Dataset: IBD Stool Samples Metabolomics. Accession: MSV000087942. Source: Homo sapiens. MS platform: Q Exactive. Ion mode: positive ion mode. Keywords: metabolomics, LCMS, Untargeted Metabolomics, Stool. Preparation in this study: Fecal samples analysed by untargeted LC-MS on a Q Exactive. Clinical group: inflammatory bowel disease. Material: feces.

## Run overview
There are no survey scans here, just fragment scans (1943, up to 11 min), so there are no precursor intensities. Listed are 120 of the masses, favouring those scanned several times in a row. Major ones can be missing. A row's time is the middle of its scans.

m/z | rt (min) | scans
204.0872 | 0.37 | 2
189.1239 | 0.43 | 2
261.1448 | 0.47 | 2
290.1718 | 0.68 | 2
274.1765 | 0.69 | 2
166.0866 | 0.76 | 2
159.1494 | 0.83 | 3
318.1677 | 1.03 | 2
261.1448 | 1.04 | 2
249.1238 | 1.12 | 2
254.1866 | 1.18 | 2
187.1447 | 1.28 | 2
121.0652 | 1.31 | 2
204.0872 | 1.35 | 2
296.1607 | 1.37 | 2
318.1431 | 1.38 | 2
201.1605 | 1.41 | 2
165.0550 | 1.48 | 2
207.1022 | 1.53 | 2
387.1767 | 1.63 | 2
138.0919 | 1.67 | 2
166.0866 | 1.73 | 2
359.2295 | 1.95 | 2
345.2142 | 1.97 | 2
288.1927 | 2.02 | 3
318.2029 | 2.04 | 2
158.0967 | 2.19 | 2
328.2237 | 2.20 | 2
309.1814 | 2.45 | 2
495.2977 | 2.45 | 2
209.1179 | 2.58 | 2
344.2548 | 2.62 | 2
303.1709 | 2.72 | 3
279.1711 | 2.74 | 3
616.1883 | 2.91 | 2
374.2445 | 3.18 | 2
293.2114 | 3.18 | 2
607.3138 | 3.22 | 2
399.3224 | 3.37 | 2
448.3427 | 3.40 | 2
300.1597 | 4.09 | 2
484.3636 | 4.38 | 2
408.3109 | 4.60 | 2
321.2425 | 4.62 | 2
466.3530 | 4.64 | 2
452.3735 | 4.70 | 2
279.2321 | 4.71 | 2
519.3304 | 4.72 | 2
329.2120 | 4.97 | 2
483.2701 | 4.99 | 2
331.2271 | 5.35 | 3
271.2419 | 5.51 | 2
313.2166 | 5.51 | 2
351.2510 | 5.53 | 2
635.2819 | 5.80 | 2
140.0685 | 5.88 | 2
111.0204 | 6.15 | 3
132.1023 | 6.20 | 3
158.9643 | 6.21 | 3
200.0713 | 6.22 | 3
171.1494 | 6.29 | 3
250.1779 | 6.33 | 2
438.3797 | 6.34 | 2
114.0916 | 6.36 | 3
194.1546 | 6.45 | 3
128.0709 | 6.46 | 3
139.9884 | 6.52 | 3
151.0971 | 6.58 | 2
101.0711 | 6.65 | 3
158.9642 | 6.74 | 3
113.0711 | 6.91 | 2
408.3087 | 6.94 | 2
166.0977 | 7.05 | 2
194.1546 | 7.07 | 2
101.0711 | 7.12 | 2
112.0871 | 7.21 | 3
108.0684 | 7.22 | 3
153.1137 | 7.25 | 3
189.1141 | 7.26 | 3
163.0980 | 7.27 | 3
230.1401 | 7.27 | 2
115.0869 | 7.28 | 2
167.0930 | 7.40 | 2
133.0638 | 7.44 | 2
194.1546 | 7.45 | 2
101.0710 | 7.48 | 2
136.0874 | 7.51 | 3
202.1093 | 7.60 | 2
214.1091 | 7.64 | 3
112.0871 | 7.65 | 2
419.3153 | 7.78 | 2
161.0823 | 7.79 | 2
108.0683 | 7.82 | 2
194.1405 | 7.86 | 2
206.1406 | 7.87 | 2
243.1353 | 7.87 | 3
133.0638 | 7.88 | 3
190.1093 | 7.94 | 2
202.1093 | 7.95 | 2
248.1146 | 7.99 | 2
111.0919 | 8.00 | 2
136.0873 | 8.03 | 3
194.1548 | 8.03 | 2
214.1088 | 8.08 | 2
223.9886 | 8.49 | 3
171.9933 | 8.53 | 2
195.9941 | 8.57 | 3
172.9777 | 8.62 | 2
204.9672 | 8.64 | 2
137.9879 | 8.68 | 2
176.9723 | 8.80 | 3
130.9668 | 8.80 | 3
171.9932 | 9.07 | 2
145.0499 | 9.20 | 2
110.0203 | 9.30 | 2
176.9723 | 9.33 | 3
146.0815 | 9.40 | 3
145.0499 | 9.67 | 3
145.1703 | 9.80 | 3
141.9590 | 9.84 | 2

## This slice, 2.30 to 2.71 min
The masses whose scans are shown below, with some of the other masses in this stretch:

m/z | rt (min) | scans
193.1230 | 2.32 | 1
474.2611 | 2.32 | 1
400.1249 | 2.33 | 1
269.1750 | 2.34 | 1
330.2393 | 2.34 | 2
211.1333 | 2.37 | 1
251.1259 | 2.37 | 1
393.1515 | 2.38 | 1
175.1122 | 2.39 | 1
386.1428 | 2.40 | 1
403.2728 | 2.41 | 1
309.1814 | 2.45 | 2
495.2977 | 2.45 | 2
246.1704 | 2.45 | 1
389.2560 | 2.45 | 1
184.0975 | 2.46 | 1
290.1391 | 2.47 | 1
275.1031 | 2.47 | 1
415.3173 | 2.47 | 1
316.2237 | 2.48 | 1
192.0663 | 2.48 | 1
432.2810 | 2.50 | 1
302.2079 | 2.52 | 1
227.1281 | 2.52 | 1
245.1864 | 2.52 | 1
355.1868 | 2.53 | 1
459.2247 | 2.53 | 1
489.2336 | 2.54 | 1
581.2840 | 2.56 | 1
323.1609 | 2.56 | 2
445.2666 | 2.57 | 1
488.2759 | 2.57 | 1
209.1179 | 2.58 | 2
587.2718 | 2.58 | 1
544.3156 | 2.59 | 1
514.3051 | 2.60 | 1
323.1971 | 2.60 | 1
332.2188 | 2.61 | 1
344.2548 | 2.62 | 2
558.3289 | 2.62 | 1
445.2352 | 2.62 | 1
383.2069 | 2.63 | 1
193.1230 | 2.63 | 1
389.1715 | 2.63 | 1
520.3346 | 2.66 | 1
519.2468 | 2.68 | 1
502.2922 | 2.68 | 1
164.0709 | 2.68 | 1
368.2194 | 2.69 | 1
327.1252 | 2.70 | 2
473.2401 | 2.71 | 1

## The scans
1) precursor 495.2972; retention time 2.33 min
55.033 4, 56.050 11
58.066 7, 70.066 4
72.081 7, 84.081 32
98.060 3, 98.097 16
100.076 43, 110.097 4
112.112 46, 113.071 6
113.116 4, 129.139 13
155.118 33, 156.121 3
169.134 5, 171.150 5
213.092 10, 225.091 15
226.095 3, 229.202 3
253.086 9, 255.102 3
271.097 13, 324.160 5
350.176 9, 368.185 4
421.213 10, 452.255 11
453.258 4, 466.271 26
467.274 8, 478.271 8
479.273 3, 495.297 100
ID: Likely formula C28H38N4O4 ([M+H]+, ion C28H39N4O4+). Confidence 0.95. Likely class: Macrolactams.
Peak assignments:
  m/z 495.297 C28H39N4O4+ (precursor)
  m/z 478.271 C28H36N3O4+ loss of NH3
  m/z 466.271 C27H36N3O4+ loss of CH3N
  m/z 452.255 C26H34N3O4+ loss of C2H5N
  m/z 421.213 C25H29N2O4+ loss of C3H10N2
  m/z 368.185 C22H26NO4+
  m/z 350.176 C22H24NO3+
  m/z 324.160 C20H22NO3+
  m/z 271.097 C16H15O4+
  m/z 255.102 C16H15O3+
  m/z 253.086 C16H13O3+
  m/z 229.202 C11H25N4O+
  m/z 225.091 C15H13O2+
  m/z 213.092 C14H13O2+
  m/z 171.150 C9H19N2O+
  m/z 169.134 C9H17N2O+
  m/z 155.118 C8H15N2O+
  m/z 129.139 C7H17N2+
  m/z 113.071 C5H9N2O+
  m/z 112.112 C7H14N+
  m/z 110.097 C7H12N+
  m/z 100.076 C5H10NO+
  m/z 98.097 C6H12N+
  m/z 98.060 C5H8NO+
  m/z 84.081 C5H10N+
  m/z 72.081 C4H10N+
  m/z 70.066 C4H8N+
  m/z 58.066 C3H8N+
  m/z 56.050 C3H6N+
Candidates for C28H38N4O4 [M+H]+, with the chance of each:
  O=C1CC2NCCCNCCCCN(CCCN1)C(=O)CCc1ccc(O)c(c1)Oc1ccc2cc1 (in silico): 0.17
  O=C1CC2NCCCNCCCCN(CCCN1)C(=O)C(Cc1ccc(O)cc1)c1cc2ccc1O (in silico): 0.03
  none of these: 0.80

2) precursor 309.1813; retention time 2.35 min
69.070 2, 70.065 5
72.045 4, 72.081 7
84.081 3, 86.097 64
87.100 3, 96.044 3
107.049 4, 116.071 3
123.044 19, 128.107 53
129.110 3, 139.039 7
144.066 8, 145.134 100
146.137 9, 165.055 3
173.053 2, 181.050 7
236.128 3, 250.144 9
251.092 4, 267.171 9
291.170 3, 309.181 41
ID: Likely formula C16H24N2O4 ([M+H]+, ion C16H25N2O4+). Confidence 0.96. Likely class: Phenols.
Peak assignments:
  m/z 309.181 C16H25N2O4+ (precursor)
  m/z 267.171 C14H23N2O3+ loss of C2H2O
  m/z 250.144 C14H20NO3+ loss of C2H5NO
  m/z 181.050 C9H9O4+
  m/z 145.134 C7H17N2O+
  m/z 144.066 C6H10NO3+
  m/z 139.039 C7H7O3+
  m/z 128.107 C7H14NO+
  m/z 123.044 C7H7O2+
  m/z 86.097 C5H12N+
  m/z 72.081 C4H10N+
  m/z 72.045 C3H6NO+
  m/z 70.065 C4H8N+
Candidates for C16H24N2O4 [M+H]+, with the chance of each:
  CC(=O)NCCCCCNC(=O)CCc1ccc(O)c(O)c1 (in silico): 0.20
  none of these: 0.80

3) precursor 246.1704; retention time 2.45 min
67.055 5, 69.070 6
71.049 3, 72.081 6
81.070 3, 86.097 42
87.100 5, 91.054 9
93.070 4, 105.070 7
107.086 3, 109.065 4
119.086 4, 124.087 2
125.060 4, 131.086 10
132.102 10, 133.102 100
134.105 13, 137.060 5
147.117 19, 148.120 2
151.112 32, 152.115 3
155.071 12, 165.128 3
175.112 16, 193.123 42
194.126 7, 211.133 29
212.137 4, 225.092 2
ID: Composition C12H24NO4+; not identified further. Confidence 1.00.
Peak assignments:
  m/z 211.133 C12H19O3+ loss of H2O + NH3
  m/z 193.123 C12H17O2+ loss of 2 H2O + NH3
  m/z 175.112 C12H15O+
  m/z 151.112 C10H15O+
  m/z 147.117 C11H15+
  m/z 133.102 C10H13+
  m/z 131.086 C10H11+
  m/z 119.086 C9H11+
  m/z 105.070 C8H9+
  m/z 91.054 C7H7+
  m/z 69.070 C5H9+
  m/z 67.055 C5H7+

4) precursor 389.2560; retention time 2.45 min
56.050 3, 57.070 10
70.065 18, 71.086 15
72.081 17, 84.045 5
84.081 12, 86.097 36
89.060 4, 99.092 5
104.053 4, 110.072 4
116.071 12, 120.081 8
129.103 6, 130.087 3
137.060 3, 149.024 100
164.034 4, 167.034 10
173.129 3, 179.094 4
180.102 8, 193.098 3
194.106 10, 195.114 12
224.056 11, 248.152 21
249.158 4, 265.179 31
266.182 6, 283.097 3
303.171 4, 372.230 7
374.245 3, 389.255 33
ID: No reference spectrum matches. Tentative formulas, best first: C21H33N4O3+ 0.54. If right, neutral C21H32N4O3, [M+H]+. Assuming C21H33N4O3+: fragment formulas: 372.230 C21H30N3O3+, 303.171 C17H23N2O3+, 195.114 C10H15N2O2+, 180.102 C10H14NO2+, 164.034 C8H6NO3+, 149.024 C8H5O3+, 129.103 C6H13N2O+, 120.081 C8H10N+, 116.071 C5H10NO2+, 99.092 C5H11N2+, 86.097 C5H12N+, 84.081 C5H10N+, 84.045 C4H6NO+, 72.081 C4H10N+, 71.086 C5H11+, 70.065 C4H8N+, 57.070 C4H9+.

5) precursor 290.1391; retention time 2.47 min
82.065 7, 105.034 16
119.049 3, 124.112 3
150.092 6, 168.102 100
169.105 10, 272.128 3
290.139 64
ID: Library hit: Benzoylecgonine; C16H19NO4; [M+H]+; CN1C2CCC1C(C(=O)O)C(OC(=O)c1ccccc1)C2. Stereochemistry is not determined. Belongs to Benzene and substituted derivatives.
Peak assignments:
  m/z 290.139 C16H20NO4+ (precursor)
  m/z 272.128 C16H18NO3+ loss of H2O
  m/z 168.102 C9H14NO2+ (*C1CC2CCC(C1C(=O)O)N2C)
  m/z 150.092 C9H12NO+
  m/z 124.112 C8H14N+
  m/z 119.049 C8H7O+
  m/z 105.034 C7H5O+ benzoyl
  m/z 82.065 C5H8N+

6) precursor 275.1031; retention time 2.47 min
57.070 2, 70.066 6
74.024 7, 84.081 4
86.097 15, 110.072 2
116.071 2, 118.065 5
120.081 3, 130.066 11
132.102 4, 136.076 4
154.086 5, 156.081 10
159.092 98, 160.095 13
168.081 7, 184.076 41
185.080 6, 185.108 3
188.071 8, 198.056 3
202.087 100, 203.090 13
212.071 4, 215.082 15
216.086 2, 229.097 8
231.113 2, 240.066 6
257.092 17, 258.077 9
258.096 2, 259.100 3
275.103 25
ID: Formula C14H14N2O4 ([M+H]+), rings plus double bonds: 9. No structure assigned.
Peak assignments:
  m/z 275.103 C14H15N2O4+ (precursor)
  m/z 258.077 C14H12NO4+ loss of NH3
  m/z 257.092 C14H13N2O3+ loss of H2O
  m/z 240.066 C14H10NO3+ loss of H2O + NH3
  m/z 229.097 C13H13N2O2+ loss of CH2O2
  m/z 215.082 C12H11N2O2+ loss of C2H4O2
  m/z 212.071 C13H10NO2+ loss of CH5NO2
  m/z 202.087 C12H12NO2+ loss of C2H3NO2
  m/z 188.071 C11H10NO2+ loss of C3H5NO2
  m/z 184.076 C12H10NO+ loss of C2H5NO3
  m/z 168.081 C12H10N+
  m/z 159.092 C10H11N2+
  m/z 156.081 C11H10N+
  m/z 154.086 C8H12NO2+
  m/z 130.066 C9H8N+
  m/z 118.065 C8H8N+
  m/z 84.081 C5H10N+
  m/z 74.024 C2H4NO2+
  m/z 70.066 C4H8N+

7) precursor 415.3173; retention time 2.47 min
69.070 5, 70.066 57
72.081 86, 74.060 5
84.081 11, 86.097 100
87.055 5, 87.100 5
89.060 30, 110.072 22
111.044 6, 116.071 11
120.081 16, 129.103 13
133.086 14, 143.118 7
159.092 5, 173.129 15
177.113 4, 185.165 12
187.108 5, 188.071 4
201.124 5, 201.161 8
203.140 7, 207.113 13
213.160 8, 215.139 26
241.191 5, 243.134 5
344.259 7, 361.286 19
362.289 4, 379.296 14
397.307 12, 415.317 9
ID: Tentative composition C22H43N2O5+. Confidence 0.69. Likely class: Carboxylic acids and derivatives.
Peak assignments:
  m/z 415.317 C22H43N2O5+ (precursor)
  m/z 397.307 C22H41N2O4+ loss of H2O
  m/z 379.296 C22H39N2O3+ loss of 2 H2O
  m/z 361.286 C22H37N2O2+ loss of 3 H2O
  m/z 344.259 C22H34NO2+
  m/z 243.134 C11H19N2O4+
  m/z 241.191 C13H25N2O2+
  m/z 215.139 C10H19N2O3+
  m/z 213.160 C11H21N2O2+
  m/z 207.113 C11H15N2O2+
  m/z 203.140 C9H19N2O3+
  m/z 201.161 C10H21N2O2+
  m/z 201.124 C9H17N2O3+
  m/z 188.071 C11H10NO2+
  m/z 187.108 C8H15N2O3+
  m/z 185.165 C10H21N2O+
  m/z 173.129 C8H17N2O2+
  m/z 159.092 C10H11N2+
  m/z 143.118 C7H15N2O+
  m/z 129.103 C6H13N2O+
  m/z 120.081 C8H10N+
  m/z 116.071 C5H10NO2+
  m/z 111.044 C6H7O2+
  m/z 87.055 C3H7N2O+
  m/z 86.097 C5H12N+
  m/z 84.081 C5H10N+
  m/z 74.060 C3H8NO+
  m/z 72.081 C4H10N+
  m/z 70.066 C4H8N+
  m/z 69.070 C5H9+

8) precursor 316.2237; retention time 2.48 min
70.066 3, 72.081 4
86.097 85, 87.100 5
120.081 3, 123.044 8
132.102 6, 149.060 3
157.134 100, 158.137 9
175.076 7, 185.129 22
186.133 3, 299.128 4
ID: Likely formula C15H29N3O4 ([M+H]+, ion C15H30N3O4+). Confidence 0.99.
Peak assignments:
  m/z 185.129 C9H17N2O2+
  m/z 157.134 C8H17N2O+
  m/z 132.102 C6H14NO2+
  m/z 123.044 C7H7O2+
  m/z 86.097 C5H12N+
  m/z 72.081 C4H10N+
Candidates for C15H29N3O4 [M+H]+, with the chance of each:
  Ala-Ile-Ile, CCC(C)C(NC(=O)C(NC(=O)C(C)N)C(C)CC)C(=O)O: 0.08
  Ala-Ile-Leu, CCC(C)C(NC(=O)C(C)N)C(=O)NC(CC(C)C)C(=O)O: 0.06
  Ala-Leu-Ile, CCC(C)C(NC(=O)C(CC(C)C)NC(=O)C(C)N)C(=O)O: 0.05
  Ala-Leu-Leu, CC(C)CC(NC(=O)C(CC(C)C)NC(=O)C(C)N)C(=O)O: 0.03
  none of these: 0.78

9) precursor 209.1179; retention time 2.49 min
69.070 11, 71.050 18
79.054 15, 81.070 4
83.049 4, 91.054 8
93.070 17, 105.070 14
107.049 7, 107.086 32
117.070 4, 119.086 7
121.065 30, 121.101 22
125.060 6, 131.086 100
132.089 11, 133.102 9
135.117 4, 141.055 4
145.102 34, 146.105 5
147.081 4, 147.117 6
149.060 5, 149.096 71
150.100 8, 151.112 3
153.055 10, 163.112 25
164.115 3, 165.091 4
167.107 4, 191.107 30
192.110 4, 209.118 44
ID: Composition C12H17O3+; not identified further. Confidence 1.00.
Peak assignments:
  m/z 209.118 C12H17O3+ (precursor)
  m/z 191.107 C12H15O2+ loss of H2O
  m/z 165.091 C10H13O2+ loss of C2H4O
  m/z 163.112 C11H15O+ loss of CH2O2
  m/z 153.055 C8H9O3+ loss of C4H8
  m/z 149.096 C10H13O+ loss of C2H4O2
  m/z 149.060 C9H9O2+ loss of C3H8O
  m/z 147.117 C11H15+ loss of CH2O3
  m/z 147.081 C10H11O+ loss of C2H6O2
  m/z 145.102 C11H13+ loss of CH2O2 + H2O
  m/z 135.117 C10H15+ loss of C2H2O3
  m/z 133.102 C10H13+ loss of C2H4O3
  m/z 131.086 C10H11+ loss of C2H6O3
  m/z 125.060 C7H9O2+ loss of C5H8O
  m/z 121.101 C9H13+ loss of C3H4O3
  m/z 121.065 C8H9O+ loss of C4H8O2
  m/z 119.086 C9H11+ loss of C3H6O3
  m/z 107.086 C8H11+
  m/z 107.049 C7H7O+
  m/z 105.070 C8H9+
  m/z 93.070 C7H9+
  m/z 91.054 C7H7+
  m/z 79.054 C6H7+
  m/z 71.050 C4H7O+
  m/z 69.070 C5H9+

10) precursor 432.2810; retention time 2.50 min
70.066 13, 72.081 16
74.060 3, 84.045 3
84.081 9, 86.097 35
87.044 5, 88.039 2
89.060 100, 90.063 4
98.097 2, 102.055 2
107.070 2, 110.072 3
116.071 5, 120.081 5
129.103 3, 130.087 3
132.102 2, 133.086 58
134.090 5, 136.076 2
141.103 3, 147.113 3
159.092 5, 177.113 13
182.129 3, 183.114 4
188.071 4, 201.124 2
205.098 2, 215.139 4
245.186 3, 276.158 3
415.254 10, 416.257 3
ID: Composition C18H42NO10+; not identified further. Confidence 1.00. Likely class: Organooxygen compounds.
Peak assignments:
  m/z 415.254 C18H39O10+ loss of NH3
  m/z 188.071 C11H10NO2+
  m/z 177.113 C8H17O4+
  m/z 133.086 C6H13O3+
  m/z 89.060 C4H9O2+
  m/z 87.044 C4H7O2+

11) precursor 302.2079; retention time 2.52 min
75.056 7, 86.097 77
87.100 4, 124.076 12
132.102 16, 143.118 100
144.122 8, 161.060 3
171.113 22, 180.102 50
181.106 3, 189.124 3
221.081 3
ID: Likely formula C14H27N3O4 ([M+H]+, ion C14H28N3O4+). Confidence 0.99.
Peak assignments:
  m/z 171.113 C8H15N2O2+
  m/z 143.118 C7H15N2O+
  m/z 132.102 C6H14NO2+
  m/z 124.076 C7H10NO+
  m/z 86.097 C5H12N+
  m/z 75.056 C2H7N2O+
Candidates for C14H27N3O4 [M+H]+, with the chance of each:
  Gly-Ile-Ile, CCC(C)C(NC(=O)C(NC(=O)CN)C(C)CC)C(=O)O: 0.07
  Gly-Leu-Ile, CCC(C)C(NC(=O)C(CC(C)C)NC(=O)CN)C(=O)O: 0.04
  Gly-Ile-Leu, CCC(C)C(NC(=O)CN)C(=O)NC(CC(C)C)C(=O)O: 0.03
  none of these: 0.86

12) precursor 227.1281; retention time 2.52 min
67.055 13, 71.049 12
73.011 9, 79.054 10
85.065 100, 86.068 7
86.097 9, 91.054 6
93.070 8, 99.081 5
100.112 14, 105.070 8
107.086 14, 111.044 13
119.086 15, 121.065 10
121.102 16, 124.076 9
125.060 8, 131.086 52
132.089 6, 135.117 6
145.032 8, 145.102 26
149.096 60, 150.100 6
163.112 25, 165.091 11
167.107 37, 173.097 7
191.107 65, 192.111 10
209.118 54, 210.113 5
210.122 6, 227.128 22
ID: Likely 12-hydroxyjasmonic acid, O=C(O)CC1CCC(=O)C1CC=CCCO (C12H18O4, [M+H]+). Confidence 0.86. Likely class: Fatty Acyls.
Peak assignments:
  m/z 227.128 C12H19O4+ (precursor)
  m/z 209.118 C12H17O3+ loss of H2O
  m/z 191.107 C12H15O2+ loss of 2 H2O
  m/z 173.097 C12H13O+ loss of 3 H2O
  m/z 167.107 C10H15O2+ (*C1CCC(=O)C1CC=CCCO)
  m/z 165.091 C10H13O2+ loss of C2H6O2
  m/z 163.112 C11H15O+ loss of CH2O2 + H2O
  m/z 149.096 C10H13O+ loss of C2H6O3
  m/z 145.102 C11H13+
  m/z 135.117 C10H15+ loss of C2H4O4
  m/z 131.086 C10H11+
  m/z 125.060 C7H9O2+
  m/z 121.102 C9H13+
  m/z 121.065 C8H9O+
  m/z 119.086 C9H11+
  m/z 111.044 C6H7O2+
  m/z 107.086 C8H11+
  m/z 105.070 C8H9+
  m/z 99.081 C6H11O+
  m/z 93.070 C7H9+
  m/z 91.054 C7H7+
  m/z 85.065 C5H9O+ (*CC=CCCO)
  m/z 79.054 C6H7+
  m/z 71.049 C4H7O+ (*C=CCCO)
  m/z 67.055 C5H7+
Candidates for C12H18O4 [M+H]+, with the chance of each:
  12-hydroxyjasmonic acid, O=C(O)CC1CCC(=O)C1CC=CCCO: 0.86
  5-[2-(5-acetyloxolan-2-yl)ethyl]oxolan-2-one, CC(=O)C1CCC(CCC2CCC(=O)O2)O1: 0.03
  none of these: 0.11

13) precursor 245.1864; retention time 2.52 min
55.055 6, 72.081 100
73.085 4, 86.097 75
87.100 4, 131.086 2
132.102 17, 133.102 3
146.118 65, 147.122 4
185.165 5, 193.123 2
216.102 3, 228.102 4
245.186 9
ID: Likely formula C12H24N2O3 ([M+H]+, ion C12H25N2O3+). Confidence 0.99. Likely class: Carboxylic acids and derivatives.
Peak assignments:
  m/z 245.186 C12H25N2O3+ (precursor)
  m/z 185.165 C10H21N2O+ loss of C2H4O2
  m/z 146.118 C7H16NO2+ loss of C5H9NO
  m/z 132.102 C6H14NO2+
  m/z 86.097 C5H12N+
  m/z 72.081 C4H10N+
  m/z 55.055 C4H7+

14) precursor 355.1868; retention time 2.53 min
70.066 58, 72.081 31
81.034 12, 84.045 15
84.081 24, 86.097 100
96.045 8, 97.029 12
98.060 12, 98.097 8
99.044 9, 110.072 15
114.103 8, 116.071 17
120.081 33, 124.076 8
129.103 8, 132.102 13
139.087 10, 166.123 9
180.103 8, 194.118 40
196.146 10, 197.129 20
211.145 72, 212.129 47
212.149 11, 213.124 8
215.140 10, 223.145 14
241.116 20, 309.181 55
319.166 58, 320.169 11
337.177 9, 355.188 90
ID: Likely formula C17H26N2O6 ([M+H]+, ion C17H27N2O6+). Confidence 0.82.
Peak assignments:
  m/z 355.188 C17H27N2O6+ (precursor)
  m/z 337.177 C17H25N2O5+ loss of H2O
  m/z 319.166 C17H23N2O4+ loss of 2 H2O
  m/z 309.181 C16H25N2O4+ loss of CH2O2
  m/z 223.145 C12H19N2O2+
  m/z 215.140 C10H19N2O3+
  m/z 213.124 C10H17N2O3+
  m/z 212.129 C11H18NO3+
  m/z 211.145 C11H19N2O2+
  m/z 197.129 C10H17N2O2+
  m/z 194.118 C11H16NO2+
  m/z 180.103 C10H14NO2+
  m/z 166.123 C10H16NO+
  m/z 139.087 C7H11N2O+
  m/z 132.102 C6H14NO2+
  m/z 129.103 C6H13N2O+
  m/z 124.076 C7H10NO+
  m/z 120.081 C8H10N+
  m/z 116.071 C5H10NO2+
  m/z 99.044 C5H7O2+
  m/z 98.097 C6H12N+
  m/z 98.060 C5H8NO+
  m/z 97.029 C5H5O2+
  m/z 96.045 C5H6NO+
  m/z 86.097 C5H12N+
  m/z 84.081 C5H10N+
  m/z 84.045 C4H6NO+
  m/z 81.034 C5H5O+
  m/z 72.081 C4H10N+
  m/z 70.066 C4H8N+
Candidates for C17H26N2O6 [M+H]+, with the chance of each:
  CC(C)CC1C(=O)N2CCCC2C2(O)OC(C(=O)O)(C(C)C)C(=O)N12: 0.48
  none of these: 0.52

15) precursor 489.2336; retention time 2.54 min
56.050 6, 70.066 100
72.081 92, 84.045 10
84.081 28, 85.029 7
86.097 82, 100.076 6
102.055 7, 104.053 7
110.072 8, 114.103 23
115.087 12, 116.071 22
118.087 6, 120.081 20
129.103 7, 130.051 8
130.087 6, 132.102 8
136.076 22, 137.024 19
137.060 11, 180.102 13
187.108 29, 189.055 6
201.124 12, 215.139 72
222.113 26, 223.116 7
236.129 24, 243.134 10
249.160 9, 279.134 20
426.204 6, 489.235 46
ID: Tentative composition C22H34N4NaO7+. This ion alone may not settle the call. Confidence 0.72.
Peak assignments:
  m/z 489.235 C22H34N4NaO7+ (precursor)
  m/z 279.134 C14H19N2O4+
  m/z 249.160 C14H21N2O2+
  m/z 243.134 C11H19N2O4+
  m/z 236.129 C13H18NO3+
  m/z 222.113 C12H16NO3+
  m/z 215.139 C10H19N2O3+
  m/z 201.124 C9H17N2O3+
  m/z 189.055 C11H9O3+
  m/z 187.108 C8H15N2O3+
  m/z 180.102 C10H14NO2+
  m/z 137.060 C8H9O2+
  m/z 137.024 C7H5O3+
  m/z 136.076 C8H10NO+
  m/z 132.102 C6H14NO2+
  m/z 130.087 C6H12NO2+
  m/z 130.051 C5H8NO3+
  m/z 129.103 C6H13N2O+
  m/z 120.081 C8H10N+
  m/z 118.087 C5H12NO2+
  m/z 116.071 C5H10NO2+
  m/z 115.087 C5H11N2O+
  m/z 114.103 C5H12N3+
  m/z 110.072 C5H8N3+
  m/z 102.055 C4H8NO2+
  m/z 100.076 C5H10NO+
  m/z 86.097 C5H12N+
  m/z 85.029 C4H5O2+
  m/z 84.081 C5H10N+
  m/z 84.045 C4H6NO+
  m/z 72.081 C4H10N+
  m/z 70.066 C4H8N+
  m/z 56.050 C3H6N+

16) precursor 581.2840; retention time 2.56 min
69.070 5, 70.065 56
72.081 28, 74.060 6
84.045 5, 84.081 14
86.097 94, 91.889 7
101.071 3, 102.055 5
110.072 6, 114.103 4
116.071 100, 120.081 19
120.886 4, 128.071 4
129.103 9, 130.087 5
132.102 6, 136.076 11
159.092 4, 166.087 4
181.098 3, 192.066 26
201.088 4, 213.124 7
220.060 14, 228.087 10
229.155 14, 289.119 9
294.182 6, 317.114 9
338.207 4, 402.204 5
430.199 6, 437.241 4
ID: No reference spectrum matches. No confident formula. Low-mass fragments fit 136.076 C8H10NO+, 132.102 C6H14NO2+, 129.103 C6H13N2O+, 120.081 C8H10N+, 116.071 C5H10NO2+, 110.072 C5H8N3+, 86.097 C5H12N+, 84.081 C5H10N+, 74.060 C3H8NO+, 72.081 C4H10N+, 70.065 C4H8N+, 69.070 C5H9+.

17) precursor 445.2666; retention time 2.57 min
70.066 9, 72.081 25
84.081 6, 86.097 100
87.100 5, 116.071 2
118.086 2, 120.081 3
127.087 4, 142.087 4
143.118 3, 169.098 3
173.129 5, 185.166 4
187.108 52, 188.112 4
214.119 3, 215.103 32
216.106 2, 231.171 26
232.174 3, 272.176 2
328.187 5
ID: Likely formula C20H36N4O7 ([M+H]+, ion C20H37N4O7+). Confidence 0.98.
Peak assignments:
  m/z 328.187 C15H26N3O5+
  m/z 231.171 C11H23N2O3+
  m/z 215.103 C9H15N2O4+
  m/z 187.108 C8H15N2O3+
  m/z 173.129 C8H17N2O2+
  m/z 127.087 C6H11N2O+
  m/z 86.097 C5H12N+
  m/z 84.081 C5H10N+
  m/z 72.081 C4H10N+
  m/z 70.066 C4H8N+

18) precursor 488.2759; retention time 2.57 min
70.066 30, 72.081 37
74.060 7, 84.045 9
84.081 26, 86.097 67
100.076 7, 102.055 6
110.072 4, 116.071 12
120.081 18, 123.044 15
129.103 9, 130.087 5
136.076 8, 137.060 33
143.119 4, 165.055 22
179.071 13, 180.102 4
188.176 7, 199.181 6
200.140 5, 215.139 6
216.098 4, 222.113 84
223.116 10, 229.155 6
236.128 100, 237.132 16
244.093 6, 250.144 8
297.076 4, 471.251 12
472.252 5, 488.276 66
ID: Composition C26H38N3O6+; not identified further. Confidence 0.99. Likely class: Phenols.
Peak assignments:
  m/z 488.276 C26H38N3O6+ (precursor)
  m/z 471.251 C26H35N2O6+ loss of NH3
  m/z 250.144 C14H20NO3+
  m/z 244.093 C9H14N3O5+
  m/z 236.128 C13H18NO3+
  m/z 229.155 C11H21N2O3+
  m/z 222.113 C12H16NO3+
  m/z 216.098 C8H14N3O4+
  m/z 215.139 C10H19N2O3+
  m/z 200.140 C9H18N3O2+
  m/z 199.181 C11H23N2O+
  m/z 188.176 C9H22N3O+
  m/z 180.102 C10H14NO2+
  m/z 179.071 C10H11O3+
  m/z 165.055 C9H9O3+
  m/z 143.119 C7H15N2O+
  m/z 137.060 C8H9O2+
  m/z 136.076 C8H10NO+
  m/z 130.087 C6H12NO2+
  m/z 129.103 C6H13N2O+
  m/z 123.044 C7H7O2+
  m/z 120.081 C8H10N+
  m/z 116.071 C5H10NO2+
  m/z 110.072 C5H8N3+
  m/z 102.055 C4H8NO2+
  m/z 100.076 C5H10NO+
  m/z 86.097 C5H12N+
  m/z 84.081 C5H10N+
  m/z 84.045 C4H6NO+
  m/z 74.060 C3H8NO+
  m/z 72.081 C4H10N+
  m/z 70.066 C4H8N+

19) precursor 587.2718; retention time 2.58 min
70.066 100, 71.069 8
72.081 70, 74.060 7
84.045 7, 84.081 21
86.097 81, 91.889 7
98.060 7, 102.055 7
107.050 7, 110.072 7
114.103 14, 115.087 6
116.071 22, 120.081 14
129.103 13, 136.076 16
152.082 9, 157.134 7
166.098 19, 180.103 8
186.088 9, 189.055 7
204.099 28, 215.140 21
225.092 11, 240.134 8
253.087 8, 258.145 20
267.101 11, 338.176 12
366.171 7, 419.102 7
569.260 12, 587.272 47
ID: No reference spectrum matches. Tentative formulas, best first: C29H39N4O9+ 0.43. Mass differences fit H2O to 569.260. Low-mass fragments fit 166.098 C8H12N3O+, 157.134 C8H17N2O+, 152.082 C7H10N3O+, 136.076 C8H10NO+, 129.103 C6H13N2O+, 120.081 C8H10N+, 116.071 C5H10NO2+, 115.087 C5H11N2O+, 114.103 C5H12N3+, 110.072 C5H8N3+, 107.050 C7H7O+, 102.055 C4H8NO2+, 98.060 C5H8NO+, 86.097 C5H12N+, 84.081 C5H10N+, 84.045 C4H6NO+, 74.060 C3H8NO+, 72.081 C4H10N+, 70.066 C4H8N+.

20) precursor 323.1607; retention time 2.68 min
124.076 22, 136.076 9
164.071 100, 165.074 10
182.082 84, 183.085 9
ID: Tentative composition C16H23N2O5+. Confidence 0.51.
Peak assignments:
  m/z 182.082 C9H12NO3+
  m/z 164.071 C9H10NO2+
  m/z 136.076 C8H10NO+
  m/z 124.076 C7H10NO+

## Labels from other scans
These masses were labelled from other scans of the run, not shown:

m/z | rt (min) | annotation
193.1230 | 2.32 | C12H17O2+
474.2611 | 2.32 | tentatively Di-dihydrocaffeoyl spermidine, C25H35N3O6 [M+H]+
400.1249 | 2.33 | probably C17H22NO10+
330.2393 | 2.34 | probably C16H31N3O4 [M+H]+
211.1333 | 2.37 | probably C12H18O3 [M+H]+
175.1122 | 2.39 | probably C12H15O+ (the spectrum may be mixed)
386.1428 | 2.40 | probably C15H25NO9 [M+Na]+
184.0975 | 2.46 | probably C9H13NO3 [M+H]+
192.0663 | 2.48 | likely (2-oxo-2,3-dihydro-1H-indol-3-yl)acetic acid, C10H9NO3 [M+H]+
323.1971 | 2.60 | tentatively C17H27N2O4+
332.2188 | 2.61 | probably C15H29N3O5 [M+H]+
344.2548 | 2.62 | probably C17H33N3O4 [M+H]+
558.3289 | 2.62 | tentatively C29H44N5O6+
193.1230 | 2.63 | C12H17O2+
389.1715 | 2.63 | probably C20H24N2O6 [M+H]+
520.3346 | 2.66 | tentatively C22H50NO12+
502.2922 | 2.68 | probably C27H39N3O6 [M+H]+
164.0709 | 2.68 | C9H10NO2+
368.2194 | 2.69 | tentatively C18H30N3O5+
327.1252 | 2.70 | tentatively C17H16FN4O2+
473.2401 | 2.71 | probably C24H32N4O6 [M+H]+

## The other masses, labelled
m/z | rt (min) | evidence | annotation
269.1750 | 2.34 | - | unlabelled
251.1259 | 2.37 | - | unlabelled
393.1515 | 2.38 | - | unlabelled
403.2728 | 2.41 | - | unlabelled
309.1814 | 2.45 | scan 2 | probably C16H24N2O4 [M+H]+
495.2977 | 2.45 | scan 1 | probably C28H38N4O4 [M+H]+
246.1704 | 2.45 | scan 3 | C12H24NO4+
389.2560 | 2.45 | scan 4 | unlabelled
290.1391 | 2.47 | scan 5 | putatively Benzoylecgonine, C16H19NO4 [M+H]+
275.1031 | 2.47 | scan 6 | probably C14H14N2O4 [M+H]+
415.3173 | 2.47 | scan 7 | tentatively C22H43N2O5+
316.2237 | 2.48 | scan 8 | probably C15H29N3O4 [M+H]+
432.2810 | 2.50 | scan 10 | C18H42NO10+
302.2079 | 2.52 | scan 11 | probably C14H27N3O4 [M+H]+
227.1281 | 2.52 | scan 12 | likely 12-hydroxyjasmonic acid, C12H18O4 [M+H]+
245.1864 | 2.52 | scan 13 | probably C12H24N2O3 [M+H]+
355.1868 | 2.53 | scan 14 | probably C17H26N2O6 [M+H]+
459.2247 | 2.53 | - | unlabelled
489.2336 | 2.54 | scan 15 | tentatively C22H34N4NaO7+
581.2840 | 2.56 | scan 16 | unlabelled
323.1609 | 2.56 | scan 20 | tentatively C16H23N2O5+
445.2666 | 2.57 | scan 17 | probably C20H36N4O7 [M+H]+
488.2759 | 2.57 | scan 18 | C26H38N3O6+
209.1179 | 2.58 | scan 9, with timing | probably [M+H-H2O]+ of the molecule that gives 227.1281 (likely 12-hydroxyjasmonic acid)
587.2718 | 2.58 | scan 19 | unlabelled
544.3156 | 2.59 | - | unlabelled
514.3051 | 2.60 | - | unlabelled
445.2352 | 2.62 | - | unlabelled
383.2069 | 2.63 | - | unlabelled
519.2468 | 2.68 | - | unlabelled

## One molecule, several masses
- At 2.52 min, 2 masses probably come from one molecule, likely 12-hydroxyjasmonic acid (C12H18O4): 227.1281 [M+H]+ and 209.1179 [M+H-H2O]+.